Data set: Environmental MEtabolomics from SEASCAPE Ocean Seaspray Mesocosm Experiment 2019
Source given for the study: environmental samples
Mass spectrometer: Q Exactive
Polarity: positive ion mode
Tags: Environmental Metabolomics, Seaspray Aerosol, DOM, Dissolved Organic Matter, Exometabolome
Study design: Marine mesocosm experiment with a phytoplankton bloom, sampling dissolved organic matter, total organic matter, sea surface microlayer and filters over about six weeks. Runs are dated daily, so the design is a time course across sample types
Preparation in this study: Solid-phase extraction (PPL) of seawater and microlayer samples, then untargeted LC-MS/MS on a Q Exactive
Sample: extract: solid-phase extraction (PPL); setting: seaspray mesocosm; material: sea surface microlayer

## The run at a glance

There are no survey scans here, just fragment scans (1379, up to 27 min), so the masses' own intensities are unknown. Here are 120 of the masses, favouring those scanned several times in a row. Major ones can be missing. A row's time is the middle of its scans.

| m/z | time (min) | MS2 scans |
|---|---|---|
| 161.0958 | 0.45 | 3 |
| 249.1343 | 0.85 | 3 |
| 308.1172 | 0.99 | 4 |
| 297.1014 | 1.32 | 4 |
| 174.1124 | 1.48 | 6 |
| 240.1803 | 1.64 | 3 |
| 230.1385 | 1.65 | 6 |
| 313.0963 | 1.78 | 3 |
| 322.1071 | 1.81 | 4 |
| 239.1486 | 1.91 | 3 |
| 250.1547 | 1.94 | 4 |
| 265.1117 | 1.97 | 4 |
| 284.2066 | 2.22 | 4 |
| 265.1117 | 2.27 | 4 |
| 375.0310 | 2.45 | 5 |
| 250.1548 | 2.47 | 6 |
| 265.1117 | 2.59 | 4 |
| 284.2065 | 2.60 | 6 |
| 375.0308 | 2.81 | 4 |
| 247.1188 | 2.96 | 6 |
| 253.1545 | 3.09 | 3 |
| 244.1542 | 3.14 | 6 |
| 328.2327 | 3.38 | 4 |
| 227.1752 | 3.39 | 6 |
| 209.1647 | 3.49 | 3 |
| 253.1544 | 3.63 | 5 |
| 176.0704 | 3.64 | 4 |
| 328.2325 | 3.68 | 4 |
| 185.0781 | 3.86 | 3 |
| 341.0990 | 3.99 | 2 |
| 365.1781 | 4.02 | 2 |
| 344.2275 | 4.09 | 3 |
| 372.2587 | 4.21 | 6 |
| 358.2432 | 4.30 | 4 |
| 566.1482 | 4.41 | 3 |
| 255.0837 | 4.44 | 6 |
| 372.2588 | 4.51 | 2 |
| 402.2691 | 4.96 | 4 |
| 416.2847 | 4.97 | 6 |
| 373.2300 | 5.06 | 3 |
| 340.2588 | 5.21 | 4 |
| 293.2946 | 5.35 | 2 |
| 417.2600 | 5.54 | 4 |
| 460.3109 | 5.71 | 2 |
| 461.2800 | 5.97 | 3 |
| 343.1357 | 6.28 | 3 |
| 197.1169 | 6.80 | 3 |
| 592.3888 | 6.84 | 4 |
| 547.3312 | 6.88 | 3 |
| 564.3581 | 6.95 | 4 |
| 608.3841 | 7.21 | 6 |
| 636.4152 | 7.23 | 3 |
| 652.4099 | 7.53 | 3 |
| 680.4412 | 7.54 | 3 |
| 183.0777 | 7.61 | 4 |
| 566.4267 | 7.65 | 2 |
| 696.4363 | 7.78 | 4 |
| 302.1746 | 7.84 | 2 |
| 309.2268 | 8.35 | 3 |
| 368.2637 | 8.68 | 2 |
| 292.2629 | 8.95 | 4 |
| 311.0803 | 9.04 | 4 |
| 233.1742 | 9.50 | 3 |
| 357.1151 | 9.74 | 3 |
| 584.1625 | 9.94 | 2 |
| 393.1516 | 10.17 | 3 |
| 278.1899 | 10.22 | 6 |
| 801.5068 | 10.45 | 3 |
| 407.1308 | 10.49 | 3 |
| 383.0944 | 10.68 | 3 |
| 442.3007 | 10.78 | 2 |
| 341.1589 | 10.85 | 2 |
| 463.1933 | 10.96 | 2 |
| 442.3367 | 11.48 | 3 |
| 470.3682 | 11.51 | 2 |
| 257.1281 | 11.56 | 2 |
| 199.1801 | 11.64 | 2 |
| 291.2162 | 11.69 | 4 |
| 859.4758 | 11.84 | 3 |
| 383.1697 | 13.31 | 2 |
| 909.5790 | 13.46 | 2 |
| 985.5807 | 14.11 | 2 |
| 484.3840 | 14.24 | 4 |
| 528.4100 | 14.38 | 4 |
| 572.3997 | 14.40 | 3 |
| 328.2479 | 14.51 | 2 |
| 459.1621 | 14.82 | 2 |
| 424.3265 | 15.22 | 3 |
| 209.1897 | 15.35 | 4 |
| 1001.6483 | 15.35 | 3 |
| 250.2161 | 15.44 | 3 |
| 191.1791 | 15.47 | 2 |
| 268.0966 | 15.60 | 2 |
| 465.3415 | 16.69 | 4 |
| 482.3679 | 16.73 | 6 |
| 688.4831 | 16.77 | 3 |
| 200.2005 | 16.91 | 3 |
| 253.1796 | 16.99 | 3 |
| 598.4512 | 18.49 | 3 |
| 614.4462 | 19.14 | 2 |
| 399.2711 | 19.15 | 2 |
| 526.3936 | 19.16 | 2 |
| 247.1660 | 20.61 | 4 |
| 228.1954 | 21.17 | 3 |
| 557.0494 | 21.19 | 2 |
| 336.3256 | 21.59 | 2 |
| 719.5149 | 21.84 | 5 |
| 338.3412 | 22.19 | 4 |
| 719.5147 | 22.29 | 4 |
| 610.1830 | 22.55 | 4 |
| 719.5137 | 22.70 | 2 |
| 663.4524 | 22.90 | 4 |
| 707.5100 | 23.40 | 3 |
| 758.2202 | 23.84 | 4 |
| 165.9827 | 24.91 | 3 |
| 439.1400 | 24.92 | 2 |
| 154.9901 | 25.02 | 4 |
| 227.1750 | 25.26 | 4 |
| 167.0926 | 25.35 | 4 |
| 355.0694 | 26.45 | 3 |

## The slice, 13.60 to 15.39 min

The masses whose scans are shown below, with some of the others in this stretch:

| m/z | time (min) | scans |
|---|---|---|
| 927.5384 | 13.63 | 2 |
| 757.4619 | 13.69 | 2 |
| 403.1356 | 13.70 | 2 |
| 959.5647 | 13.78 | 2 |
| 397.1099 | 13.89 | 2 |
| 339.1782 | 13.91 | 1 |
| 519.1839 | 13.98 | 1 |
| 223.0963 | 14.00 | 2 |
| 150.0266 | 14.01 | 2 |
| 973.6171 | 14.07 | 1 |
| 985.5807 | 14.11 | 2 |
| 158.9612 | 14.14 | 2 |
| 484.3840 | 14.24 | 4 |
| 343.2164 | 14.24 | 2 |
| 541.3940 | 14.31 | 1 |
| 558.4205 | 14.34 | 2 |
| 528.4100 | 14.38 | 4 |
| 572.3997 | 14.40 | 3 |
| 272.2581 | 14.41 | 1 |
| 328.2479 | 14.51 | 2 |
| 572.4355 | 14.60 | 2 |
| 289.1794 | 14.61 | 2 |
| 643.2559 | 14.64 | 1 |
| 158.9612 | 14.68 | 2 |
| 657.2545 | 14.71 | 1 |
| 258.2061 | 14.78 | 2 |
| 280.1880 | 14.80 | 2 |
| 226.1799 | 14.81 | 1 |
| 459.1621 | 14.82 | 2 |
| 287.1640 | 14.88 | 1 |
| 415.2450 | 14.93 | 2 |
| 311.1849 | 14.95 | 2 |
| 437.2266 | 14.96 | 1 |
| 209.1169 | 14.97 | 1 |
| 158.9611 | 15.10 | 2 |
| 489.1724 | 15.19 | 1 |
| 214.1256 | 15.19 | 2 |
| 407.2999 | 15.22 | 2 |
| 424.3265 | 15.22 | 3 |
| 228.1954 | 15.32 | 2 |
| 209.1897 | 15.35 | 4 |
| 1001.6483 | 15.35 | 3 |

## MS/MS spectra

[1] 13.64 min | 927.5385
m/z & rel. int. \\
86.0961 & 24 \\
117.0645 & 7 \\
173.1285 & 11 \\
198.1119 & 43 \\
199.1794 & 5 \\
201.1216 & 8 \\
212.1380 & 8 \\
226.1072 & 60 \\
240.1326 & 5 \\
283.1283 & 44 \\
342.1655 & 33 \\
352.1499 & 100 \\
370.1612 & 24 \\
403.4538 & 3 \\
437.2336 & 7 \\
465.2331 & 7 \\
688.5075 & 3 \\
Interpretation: Low-mass fragments fit 173.1285 C8H17N2O2+, 86.0961 C5H12N+. Commonly read as 86.0961 (leucine or isoleucine immonium), though other structures fit. No confident formula. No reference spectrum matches.

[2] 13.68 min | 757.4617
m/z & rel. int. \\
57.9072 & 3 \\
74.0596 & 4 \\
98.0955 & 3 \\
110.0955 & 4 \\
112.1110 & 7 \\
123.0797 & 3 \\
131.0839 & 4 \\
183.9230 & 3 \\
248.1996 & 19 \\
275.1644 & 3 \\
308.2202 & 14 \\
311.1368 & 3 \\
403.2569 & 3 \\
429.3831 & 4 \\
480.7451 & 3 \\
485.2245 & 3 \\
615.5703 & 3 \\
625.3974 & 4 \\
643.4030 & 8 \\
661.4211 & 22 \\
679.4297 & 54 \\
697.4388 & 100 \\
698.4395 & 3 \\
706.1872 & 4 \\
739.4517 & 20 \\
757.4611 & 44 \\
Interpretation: Ion C42H65N2O10+, likely [M+H]+ of C42H64N2O10; structure open. Confidence 0.71.
Structure candidates for C42H64N2O10 [M+H]+, most likely first:
  CNCCNCC1(O)C2OC(=O)C=C2C2C(CC3(O)C2(C)CCC2C3(O)CC3CC(C(C)C4CCCC4)CCC4C(O)CCC2(C=O)C34OC(C)=O)C1O (in silico): 5%
  CNCCNCC1(O)C2OC(=O)C=C2C2C(CC3(OC(C)=O)C2(C)CCC2C3(O)CC3CC(C(C)C4CCCC4)CCC4C(O)CCC2(C=O)C34O)C1O (in silico): 3%
  CNCCNCC1(O)C2OC(=O)C=C2C2C(CC3(O)C2(C)CCC2C3(O)CC3CC(C(C)C4CCCC4)CCC4C(OC(C)=O)CCC2(C=O)C34O)C1O (in silico): 3%
  something else: 89%
Peaks:
  757.4611: C42H65N2O10+ precursor
  739.4517: C42H63N2O9+ loss of H2O
  697.4388: C40H61N2O8+ loss of C2H4O2
  679.4297: C40H59N2O7+ loss of C2H6O3
  661.4211: C40H57N2O6+
  308.2202: C18H30NO3+
  248.1996: C16H26NO+
  112.1110: C7H14N+

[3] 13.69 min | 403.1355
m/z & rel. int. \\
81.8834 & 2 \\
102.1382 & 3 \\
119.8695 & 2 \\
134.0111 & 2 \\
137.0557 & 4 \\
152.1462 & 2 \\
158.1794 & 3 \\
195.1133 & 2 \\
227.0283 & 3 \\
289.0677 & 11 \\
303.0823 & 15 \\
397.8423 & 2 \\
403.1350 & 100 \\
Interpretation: Ion formula probably C19H24NaO8+. A better scan would help confirm this. Confidence 0.88.
Structure candidates for C19H24O8 [M+Na]+, most likely first:
  3,15-Diacetyldeoxynivalenol, CC(=O)OCC12C(C=C(C)C(=O)C1O)OC1C(OC(C)=O)CC2(C)C12CO2: 5%
  8-Oxodiacetoxyscirpenol, CC(=O)OCC12CC(=O)C(C)=CC1OC1C(O)C(OC(C)=O)C2(C)C12CO2: 5%
  something else: 90%
Peaks:
  403.1350: C19H24NaO8+ precursor
  303.0823: C14H16NaO6+ loss of C5H8O2
  289.0677: C13H14NaO6+ loss of C6H10O2

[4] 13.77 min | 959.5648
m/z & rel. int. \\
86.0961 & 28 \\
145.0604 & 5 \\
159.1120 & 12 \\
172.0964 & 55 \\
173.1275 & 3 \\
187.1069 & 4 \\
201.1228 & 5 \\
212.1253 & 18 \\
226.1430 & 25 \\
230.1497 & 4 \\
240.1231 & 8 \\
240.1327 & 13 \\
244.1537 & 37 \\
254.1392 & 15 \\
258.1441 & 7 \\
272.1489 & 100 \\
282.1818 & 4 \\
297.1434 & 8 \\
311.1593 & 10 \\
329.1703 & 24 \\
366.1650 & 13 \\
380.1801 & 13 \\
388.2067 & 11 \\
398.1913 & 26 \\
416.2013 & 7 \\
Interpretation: Low-mass fragments fit 172.0964 C8H14NO3+, 159.1120 C7H15N2O2+, 86.0961 C5H12N+. Commonly read as 86.0961 (leucine or isoleucine immonium), though other structures fit. No confident formula. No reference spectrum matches.

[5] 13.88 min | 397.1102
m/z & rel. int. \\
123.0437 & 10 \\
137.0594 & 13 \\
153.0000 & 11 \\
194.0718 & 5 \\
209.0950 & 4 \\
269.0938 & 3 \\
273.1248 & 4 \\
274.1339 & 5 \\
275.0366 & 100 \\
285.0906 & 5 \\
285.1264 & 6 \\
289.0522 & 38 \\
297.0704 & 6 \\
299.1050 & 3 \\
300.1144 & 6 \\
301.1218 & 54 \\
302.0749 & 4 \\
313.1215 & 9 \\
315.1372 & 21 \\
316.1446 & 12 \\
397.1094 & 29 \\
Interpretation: Ion C22H21O5S+, likely [M+H]+ of C22H20O5S; structure open. Confidence 0.87.
Peaks:
  397.1094: C22H21O5S+ precursor
  316.1446: C22H20O2+•
  315.1372: C22H19O2+ loss of H2O3S
  313.1215: C22H17O2+
  301.1218: C21H17O2+ loss of CH4O3S
  289.0522: C15H13O4S+ loss of C7H8O
  285.1264: C21H17O+ loss of CH4O4S
  285.0906: C20H13O2+
  275.0366: C14H11O4S+ loss of C8H10O
  153.0000: C7H5O2S+
  137.0594: C8H9O2+
  123.0437: C7H7O2+

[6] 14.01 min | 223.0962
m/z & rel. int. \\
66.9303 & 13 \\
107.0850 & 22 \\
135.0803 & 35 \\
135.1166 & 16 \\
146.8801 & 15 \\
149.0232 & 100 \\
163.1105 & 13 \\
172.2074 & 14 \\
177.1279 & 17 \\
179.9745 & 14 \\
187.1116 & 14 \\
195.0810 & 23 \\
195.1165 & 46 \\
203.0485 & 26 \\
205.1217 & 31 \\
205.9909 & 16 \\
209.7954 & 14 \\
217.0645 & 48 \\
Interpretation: Ion C12H15O4+, likely [M+H]+ of C12H14O4; structure open.

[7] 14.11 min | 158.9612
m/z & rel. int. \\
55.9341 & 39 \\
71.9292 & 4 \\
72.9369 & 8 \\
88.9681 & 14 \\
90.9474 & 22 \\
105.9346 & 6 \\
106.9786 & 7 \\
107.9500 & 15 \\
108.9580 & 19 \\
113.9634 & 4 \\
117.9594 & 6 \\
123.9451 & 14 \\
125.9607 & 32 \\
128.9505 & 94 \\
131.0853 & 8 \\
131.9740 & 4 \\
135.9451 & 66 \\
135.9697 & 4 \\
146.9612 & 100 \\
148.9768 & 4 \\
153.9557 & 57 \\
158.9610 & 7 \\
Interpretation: Likely inorganic or metal-containing ion. Confidence 0.80.

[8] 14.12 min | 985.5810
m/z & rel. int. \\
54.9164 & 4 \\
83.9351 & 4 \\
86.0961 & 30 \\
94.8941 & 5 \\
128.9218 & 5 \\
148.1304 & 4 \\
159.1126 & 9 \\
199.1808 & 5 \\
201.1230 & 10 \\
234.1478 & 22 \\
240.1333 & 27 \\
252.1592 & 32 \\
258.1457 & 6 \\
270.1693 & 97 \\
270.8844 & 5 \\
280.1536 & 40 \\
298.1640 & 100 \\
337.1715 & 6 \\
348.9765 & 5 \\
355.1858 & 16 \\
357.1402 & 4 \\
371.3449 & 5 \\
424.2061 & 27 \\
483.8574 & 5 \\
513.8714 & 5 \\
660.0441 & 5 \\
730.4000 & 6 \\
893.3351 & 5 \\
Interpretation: Low-mass fragments fit 159.1126 C7H15N2O2+, 86.0961 C5H12N+. Commonly read as 86.0961 (leucine or isoleucine immonium), though other structures fit. No confident formula. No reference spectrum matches.

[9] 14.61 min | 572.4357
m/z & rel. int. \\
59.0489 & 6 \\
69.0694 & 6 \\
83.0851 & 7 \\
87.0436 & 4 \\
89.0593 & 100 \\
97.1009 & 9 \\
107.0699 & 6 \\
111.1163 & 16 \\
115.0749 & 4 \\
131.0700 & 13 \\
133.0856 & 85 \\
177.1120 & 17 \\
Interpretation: Ion C28H62NO10+, likely [M+NH4]+ of C28H58O10; structure open. Confidence 0.99. Likely class: Organooxygen compounds.
Structure candidates for C28H58O10 [M+NH4]+, most likely first:
  CCCCCCCCCCC(O)COCCOCCOCCOCCOCCOCCOCCOCCO: 19%
  OCCCCCCCCCCCCOCCOCCOCCOCCOCCOCCOCCOCCO (in silico): 11%
  something else: 70%
Peaks:
  177.1120: C8H17O4+
  133.0856: C6H13O3+
  131.0700: C6H11O3+
  111.1163: C8H15+
  107.0699: C4H11O3+
  97.1009: C7H13+
  89.0593: C4H9O2+
  83.0851: C6H11+
  69.0694: C5H9+
  59.0489: C3H7O+

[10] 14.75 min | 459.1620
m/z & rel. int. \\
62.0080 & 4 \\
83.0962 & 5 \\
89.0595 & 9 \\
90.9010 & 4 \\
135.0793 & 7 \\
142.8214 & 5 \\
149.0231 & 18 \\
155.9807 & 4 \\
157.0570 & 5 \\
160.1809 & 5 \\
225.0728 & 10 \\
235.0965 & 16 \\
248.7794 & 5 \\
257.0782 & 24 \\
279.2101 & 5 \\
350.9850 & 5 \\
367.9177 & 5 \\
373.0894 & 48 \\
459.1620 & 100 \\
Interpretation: Ion C22H28NaO9+, likely [M+Na]+ of C22H28O9; structure open. Confidence 0.88.
Peaks:
  459.1620: C22H28NaO9+ precursor
  373.0894: C17H18NaO8+ loss of C5H10O
  257.0782: C13H14NaO4+
  235.0965: C13H15O4+
  225.0728: C9H14NaO5+
  149.0231: C8H5O3+
  135.0793: C9H11O+
  89.0595: C4H9O2+

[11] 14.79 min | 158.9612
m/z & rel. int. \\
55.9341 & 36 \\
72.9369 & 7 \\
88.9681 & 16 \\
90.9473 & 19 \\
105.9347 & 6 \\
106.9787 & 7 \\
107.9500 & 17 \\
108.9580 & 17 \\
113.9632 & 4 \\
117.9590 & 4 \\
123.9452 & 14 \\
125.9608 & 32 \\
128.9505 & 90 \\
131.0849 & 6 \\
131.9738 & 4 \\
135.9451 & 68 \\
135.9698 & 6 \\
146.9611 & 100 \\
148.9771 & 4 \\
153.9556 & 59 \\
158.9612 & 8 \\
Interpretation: Likely inorganic or metal-containing ion. Confidence 0.80.

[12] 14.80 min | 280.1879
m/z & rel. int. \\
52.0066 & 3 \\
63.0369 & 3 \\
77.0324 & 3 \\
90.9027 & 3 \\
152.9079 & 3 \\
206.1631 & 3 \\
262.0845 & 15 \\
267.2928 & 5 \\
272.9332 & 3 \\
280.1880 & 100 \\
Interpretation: Composition C14H27NNaO3+; not identified further. This ion alone may not settle the call.

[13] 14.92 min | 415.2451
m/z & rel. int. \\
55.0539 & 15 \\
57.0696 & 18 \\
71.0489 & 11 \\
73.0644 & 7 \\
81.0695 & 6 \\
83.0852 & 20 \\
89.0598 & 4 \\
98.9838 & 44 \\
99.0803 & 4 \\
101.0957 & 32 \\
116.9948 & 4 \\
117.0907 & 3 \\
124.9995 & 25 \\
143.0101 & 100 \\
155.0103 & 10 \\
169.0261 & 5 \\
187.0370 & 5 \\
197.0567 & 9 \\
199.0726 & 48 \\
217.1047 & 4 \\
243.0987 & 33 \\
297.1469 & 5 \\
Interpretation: Ion C18H40O8P+, likely [M+H]+ of C18H39O8P; structure open. Confidence 0.99. Likely class: Organic phosphoric acids and derivatives.
Peaks:
  243.0987: C8H20O6P+ loss of C10H20O2
  199.0726: C6H16O5P+
  197.0567: C6H14O5P+
  187.0370: C4H12O6P+
  169.0261: C4H10O5P+
  155.0103: C3H8O5P+
  143.0101: C2H8O5P+
  124.9995: C2H6O4P+
  101.0957: C6H13O+
  98.9838: H4O4P+
  89.0598: C4H9O2+
  83.0852: C6H11+
  81.0695: C6H9+
  73.0644: C4H9O+
  71.0489: C4H7O+
  57.0696: C4H9+
  55.0539: C4H7+

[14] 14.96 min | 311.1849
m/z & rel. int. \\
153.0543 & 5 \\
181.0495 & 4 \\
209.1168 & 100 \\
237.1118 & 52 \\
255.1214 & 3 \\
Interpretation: Ion C17H27O5+, likely [M+H]+ of C17H26O5; structure open. Confidence 0.83.
Peaks:
  237.1118: C13H17O4+ loss of C4H10O
  209.1168: C12H17O3+ loss of C5H10O2
  153.0543: C8H9O3+ loss of C9H18O2

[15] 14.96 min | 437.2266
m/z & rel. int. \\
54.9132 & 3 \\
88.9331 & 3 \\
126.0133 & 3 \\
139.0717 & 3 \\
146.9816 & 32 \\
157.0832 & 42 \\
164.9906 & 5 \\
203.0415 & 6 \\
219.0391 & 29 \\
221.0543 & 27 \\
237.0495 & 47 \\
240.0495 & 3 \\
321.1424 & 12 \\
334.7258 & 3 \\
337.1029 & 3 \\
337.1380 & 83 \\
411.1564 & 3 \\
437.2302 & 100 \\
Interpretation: Elutes with scan 13, and together they fit one molecule, C18H39O8P, as [M+H]+ there and [M+Na]+ here. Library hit: CCCCOCCOP(=O)(OCCOCCCC)OCCOCCC(C)O; C18H39O8P; [M+Na]+. Stereochemistry is not determined.
Peaks:
  437.2302: C18H39NaO8P+ precursor
  337.1380: C12H27NaO7P+ loss of C6H12O
  321.1424: C12H27NaO6P+ loss of C6H12O2
  237.0495: C6H15NaO6P+
  221.0543: C6H15NaO5P+
  219.0391: C6H13NaO5P+
  157.0832: C6H14NaO3+
  146.9816: C2H5NaO4P+
  139.0717: C6H12NaO2+

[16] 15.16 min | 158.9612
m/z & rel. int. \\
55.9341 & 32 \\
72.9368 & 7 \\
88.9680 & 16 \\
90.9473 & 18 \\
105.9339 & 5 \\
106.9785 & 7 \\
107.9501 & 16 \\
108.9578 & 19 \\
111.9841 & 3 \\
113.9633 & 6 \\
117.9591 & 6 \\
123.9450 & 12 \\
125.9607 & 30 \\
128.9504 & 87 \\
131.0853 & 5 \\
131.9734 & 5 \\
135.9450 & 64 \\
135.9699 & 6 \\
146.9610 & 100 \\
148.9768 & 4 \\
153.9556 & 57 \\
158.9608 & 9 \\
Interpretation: Likely inorganic or metal-containing ion. Confidence 0.80.

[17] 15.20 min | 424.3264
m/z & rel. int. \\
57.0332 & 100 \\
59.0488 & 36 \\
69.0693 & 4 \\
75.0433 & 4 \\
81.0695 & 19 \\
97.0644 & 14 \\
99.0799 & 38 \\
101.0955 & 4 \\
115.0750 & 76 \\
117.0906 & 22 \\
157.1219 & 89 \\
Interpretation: Tentatively C=CCOCC(C)OCC(C)OCC(C)OCC(C)OCC(C)OCC(C)O (C21H42O7, [M+NH4]+). Confidence 0.62. Likely class: Organooxygen compounds.
Structure candidates for C21H42O7 [M+NH4]+, most likely first:
  C=CCOCC(C)OCC(C)OCC(C)OCC(C)OCC(C)OCC(C)O: 62%
  C=CCOC(C)COC(C)COC(C)COC(C)COC(C)COC(C)CO (in silico): 3%
  something else: 35%
Peaks:
  157.1219: C9H17O2+
  117.0906: C6H13O2+
  115.0750: C6H11O2+
  99.0799: C6H11O+
  97.0644: C6H9O+
  81.0695: C6H9+
  69.0693: C5H9+
  59.0488: C3H7O+
  57.0332: C3H5O+

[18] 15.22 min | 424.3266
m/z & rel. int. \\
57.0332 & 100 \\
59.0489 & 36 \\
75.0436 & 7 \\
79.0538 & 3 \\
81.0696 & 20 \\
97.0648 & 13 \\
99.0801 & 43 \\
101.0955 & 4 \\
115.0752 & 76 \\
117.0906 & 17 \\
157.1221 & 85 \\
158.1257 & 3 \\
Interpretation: Tentatively C=CCOCC(C)OCC(C)OCC(C)OCC(C)OCC(C)OCC(C)O (C21H42O7, [M+NH4]+). Confidence 0.62. Likely class: Organooxygen compounds.
Structure candidates for C21H42O7 [M+NH4]+, most likely first:
  C=CCOCC(C)OCC(C)OCC(C)OCC(C)OCC(C)OCC(C)O: 62%
  C=CCOC(C)COC(C)COC(C)COC(C)COC(C)COC(C)CO (in silico): 3%
  something else: 35%
Peaks:
  157.1221: C9H17O2+
  117.0906: C6H13O2+
  115.0752: C6H11O2+
  99.0801: C6H11O+
  97.0648: C6H9O+
  81.0696: C6H9+
  75.0436: C3H7O2+
  59.0489: C3H7O+
  57.0332: C3H5O+

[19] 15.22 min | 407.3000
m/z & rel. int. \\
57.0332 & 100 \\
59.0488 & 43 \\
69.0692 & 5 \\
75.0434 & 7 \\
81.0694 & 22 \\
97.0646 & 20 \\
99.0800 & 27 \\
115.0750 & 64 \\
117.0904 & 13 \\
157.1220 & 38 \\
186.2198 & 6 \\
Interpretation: Comes out with scan 17, and the two masses fit one molecule, C21H42O7, as [M+NH4]+ there and [M+H]+ here. Tentatively C=CCOCC(C)OCC(C)OCC(C)OCC(C)OCC(C)OCC(C)O (C21H42O7, [M+H]+). Confidence 0.55. Likely class: Organooxygen compounds.
Structure candidates for C21H42O7 [M+H]+, most likely first:
  C=CCOCC(C)OCC(C)OCC(C)OCC(C)OCC(C)OCC(C)O: 55%
  something else: 45%
Peaks:
  157.1220: C9H17O2+
  117.0904: C6H13O2+
  115.0750: C6H11O2+
  99.0800: C6H11O+
  97.0646: C6H9O+
  81.0694: C6H9+
  75.0434: C3H7O2+
  69.0692: C5H9+
  59.0488: C3H7O+
  57.0332: C3H5O+

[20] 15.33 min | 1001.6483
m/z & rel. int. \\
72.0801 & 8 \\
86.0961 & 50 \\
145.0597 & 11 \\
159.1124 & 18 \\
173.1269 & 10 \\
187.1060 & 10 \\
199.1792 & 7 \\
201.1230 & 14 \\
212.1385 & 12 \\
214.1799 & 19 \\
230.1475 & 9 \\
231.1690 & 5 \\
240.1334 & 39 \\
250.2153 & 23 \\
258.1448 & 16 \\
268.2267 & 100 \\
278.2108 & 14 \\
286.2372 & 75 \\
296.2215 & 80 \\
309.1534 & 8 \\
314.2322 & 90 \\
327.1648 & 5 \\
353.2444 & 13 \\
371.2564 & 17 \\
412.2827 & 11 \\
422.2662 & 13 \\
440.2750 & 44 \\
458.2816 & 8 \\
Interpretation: Low-mass fragments fit 159.1124 C7H15N2O2+, 86.0961 C5H12N+, 72.0801 C4H10N+. Commonly read as 86.0961 (leucine or isoleucine immonium), though other structures fit. No confident formula. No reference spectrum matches.

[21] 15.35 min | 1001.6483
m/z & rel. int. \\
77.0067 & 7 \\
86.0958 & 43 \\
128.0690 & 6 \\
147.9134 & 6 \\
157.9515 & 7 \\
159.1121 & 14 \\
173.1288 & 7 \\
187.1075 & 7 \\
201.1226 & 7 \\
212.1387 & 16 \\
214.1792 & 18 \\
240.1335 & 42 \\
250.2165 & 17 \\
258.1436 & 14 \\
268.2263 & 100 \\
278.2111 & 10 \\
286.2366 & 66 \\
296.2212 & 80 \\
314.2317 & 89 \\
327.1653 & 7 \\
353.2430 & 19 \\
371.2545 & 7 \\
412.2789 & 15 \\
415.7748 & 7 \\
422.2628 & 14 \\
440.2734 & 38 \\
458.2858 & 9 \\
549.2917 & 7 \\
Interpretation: Low-mass fragments fit 159.1121 C7H15N2O2+, 86.0958 C5H12N+. Commonly read as 86.0958 (leucine or isoleucine immonium), though other structures fit. No confident formula. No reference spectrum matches.

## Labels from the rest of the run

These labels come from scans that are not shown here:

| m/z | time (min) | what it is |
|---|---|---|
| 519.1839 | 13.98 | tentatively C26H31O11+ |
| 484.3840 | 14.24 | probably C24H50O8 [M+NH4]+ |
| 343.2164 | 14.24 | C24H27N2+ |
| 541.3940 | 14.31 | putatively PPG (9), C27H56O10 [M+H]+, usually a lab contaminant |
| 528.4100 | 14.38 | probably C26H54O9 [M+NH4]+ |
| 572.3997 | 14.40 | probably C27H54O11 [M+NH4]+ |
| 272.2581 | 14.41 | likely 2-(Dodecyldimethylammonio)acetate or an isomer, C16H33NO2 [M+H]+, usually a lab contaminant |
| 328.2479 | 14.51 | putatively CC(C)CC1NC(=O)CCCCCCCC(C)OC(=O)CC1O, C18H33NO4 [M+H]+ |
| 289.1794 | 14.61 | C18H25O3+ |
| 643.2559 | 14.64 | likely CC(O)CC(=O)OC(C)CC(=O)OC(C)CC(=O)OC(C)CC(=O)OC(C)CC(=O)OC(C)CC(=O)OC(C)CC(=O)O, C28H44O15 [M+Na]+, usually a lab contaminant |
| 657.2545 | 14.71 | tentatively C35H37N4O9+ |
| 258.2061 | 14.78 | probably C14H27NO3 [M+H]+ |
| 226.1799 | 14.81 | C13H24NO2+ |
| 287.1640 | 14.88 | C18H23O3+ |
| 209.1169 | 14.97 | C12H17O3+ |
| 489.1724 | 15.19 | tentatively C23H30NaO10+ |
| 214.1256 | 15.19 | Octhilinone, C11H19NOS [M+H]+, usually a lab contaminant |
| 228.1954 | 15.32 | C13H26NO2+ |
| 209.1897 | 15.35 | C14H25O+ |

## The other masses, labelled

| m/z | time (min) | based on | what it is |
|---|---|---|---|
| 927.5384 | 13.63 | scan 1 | unknown |
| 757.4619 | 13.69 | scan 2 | probably C42H64N2O10 [M+H]+ |
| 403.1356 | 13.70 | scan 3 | tentatively C19H24NaO8+ |
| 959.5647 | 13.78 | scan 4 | unknown |
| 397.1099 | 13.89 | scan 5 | probably C22H20O5S [M+H]+ |
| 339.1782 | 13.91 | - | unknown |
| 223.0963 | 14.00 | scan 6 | probably C12H14O4 [M+H]+ |
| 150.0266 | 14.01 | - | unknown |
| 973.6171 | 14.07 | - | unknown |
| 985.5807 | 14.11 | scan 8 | unknown |
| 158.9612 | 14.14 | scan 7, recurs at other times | probably an inorganic or metal-containing ion (perhaps background, or a peak's tail) |
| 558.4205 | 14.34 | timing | probably [M+NH4]+ of the molecule that gives 541.3940 (putatively PPG (9)), usually a lab contaminant |
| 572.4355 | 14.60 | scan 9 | probably C28H58O10 [M+NH4]+ |
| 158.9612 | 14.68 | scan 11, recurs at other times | probably an inorganic or metal-containing ion (perhaps background, or a peak's tail) |
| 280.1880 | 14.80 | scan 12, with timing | probably [M+Na]+ of the molecule that gives 258.2061 (C14H27NO3) |
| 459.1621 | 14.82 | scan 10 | probably C22H28O9 [M+Na]+ |
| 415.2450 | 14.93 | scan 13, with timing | probably [M+H]+ of the molecule that gives 437.2266 (putatively CCCCOCCOP(=O)(OCCOCCCC)OCCOCCC(C)O), usually a lab contaminant |
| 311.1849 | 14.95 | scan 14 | probably C17H26O5 [M+H]+ |
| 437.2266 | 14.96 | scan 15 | putatively CCCCOCCOP(=O)(OCCOCCCC)OCCOCCC(C)O, C18H39O8P [M+Na]+, usually a lab contaminant |
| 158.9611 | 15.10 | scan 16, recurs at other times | probably an inorganic or metal-containing ion (perhaps background, or a peak's tail) |
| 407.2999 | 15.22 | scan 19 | tentatively C=CCOCC(C)OCC(C)OCC(C)OCC(C)OCC(C)OCC(C)O, C21H42O7 [M+H]+, usually a lab contaminant |
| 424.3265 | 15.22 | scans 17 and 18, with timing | probably [M+NH4]+ of the molecule that gives 407.2999 (tentatively C=CCOCC(C)OCC(C)OCC(C)OCC(C)OCC(C)OCC(C)O), usually a lab contaminant |
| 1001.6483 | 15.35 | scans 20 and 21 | unknown |

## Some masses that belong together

- At 14.31 min, 2 masses probably come from one molecule, putatively PPG (9) (C27H56O10), usually a lab contaminant: 541.3940 [M+H]+ and 558.4205 [M+NH4]+.
- At 14.78 min, 2 masses probably come from one molecule, C14H27NO3: 258.2061 [M+H]+ and 280.1880 [M+Na]+.
- At 14.96 min, 2 masses probably come from one molecule, putatively CCCCOCCOP(=O)(OCCOCCCC)OCCOCCC(C)O (C18H39O8P), usually a lab contaminant: 437.2266 [M+Na]+ and 415.2450 [M+H]+.
- At 15.22 min, 2 masses probably come from one molecule, tentatively C=CCOCC(C)OCC(C)OCC(C)OCC(C)OCC(C)OCC(C)O (C21H42O7), usually a lab contaminant: 407.2999 [M+H]+ and 424.3265 [M+NH4]+.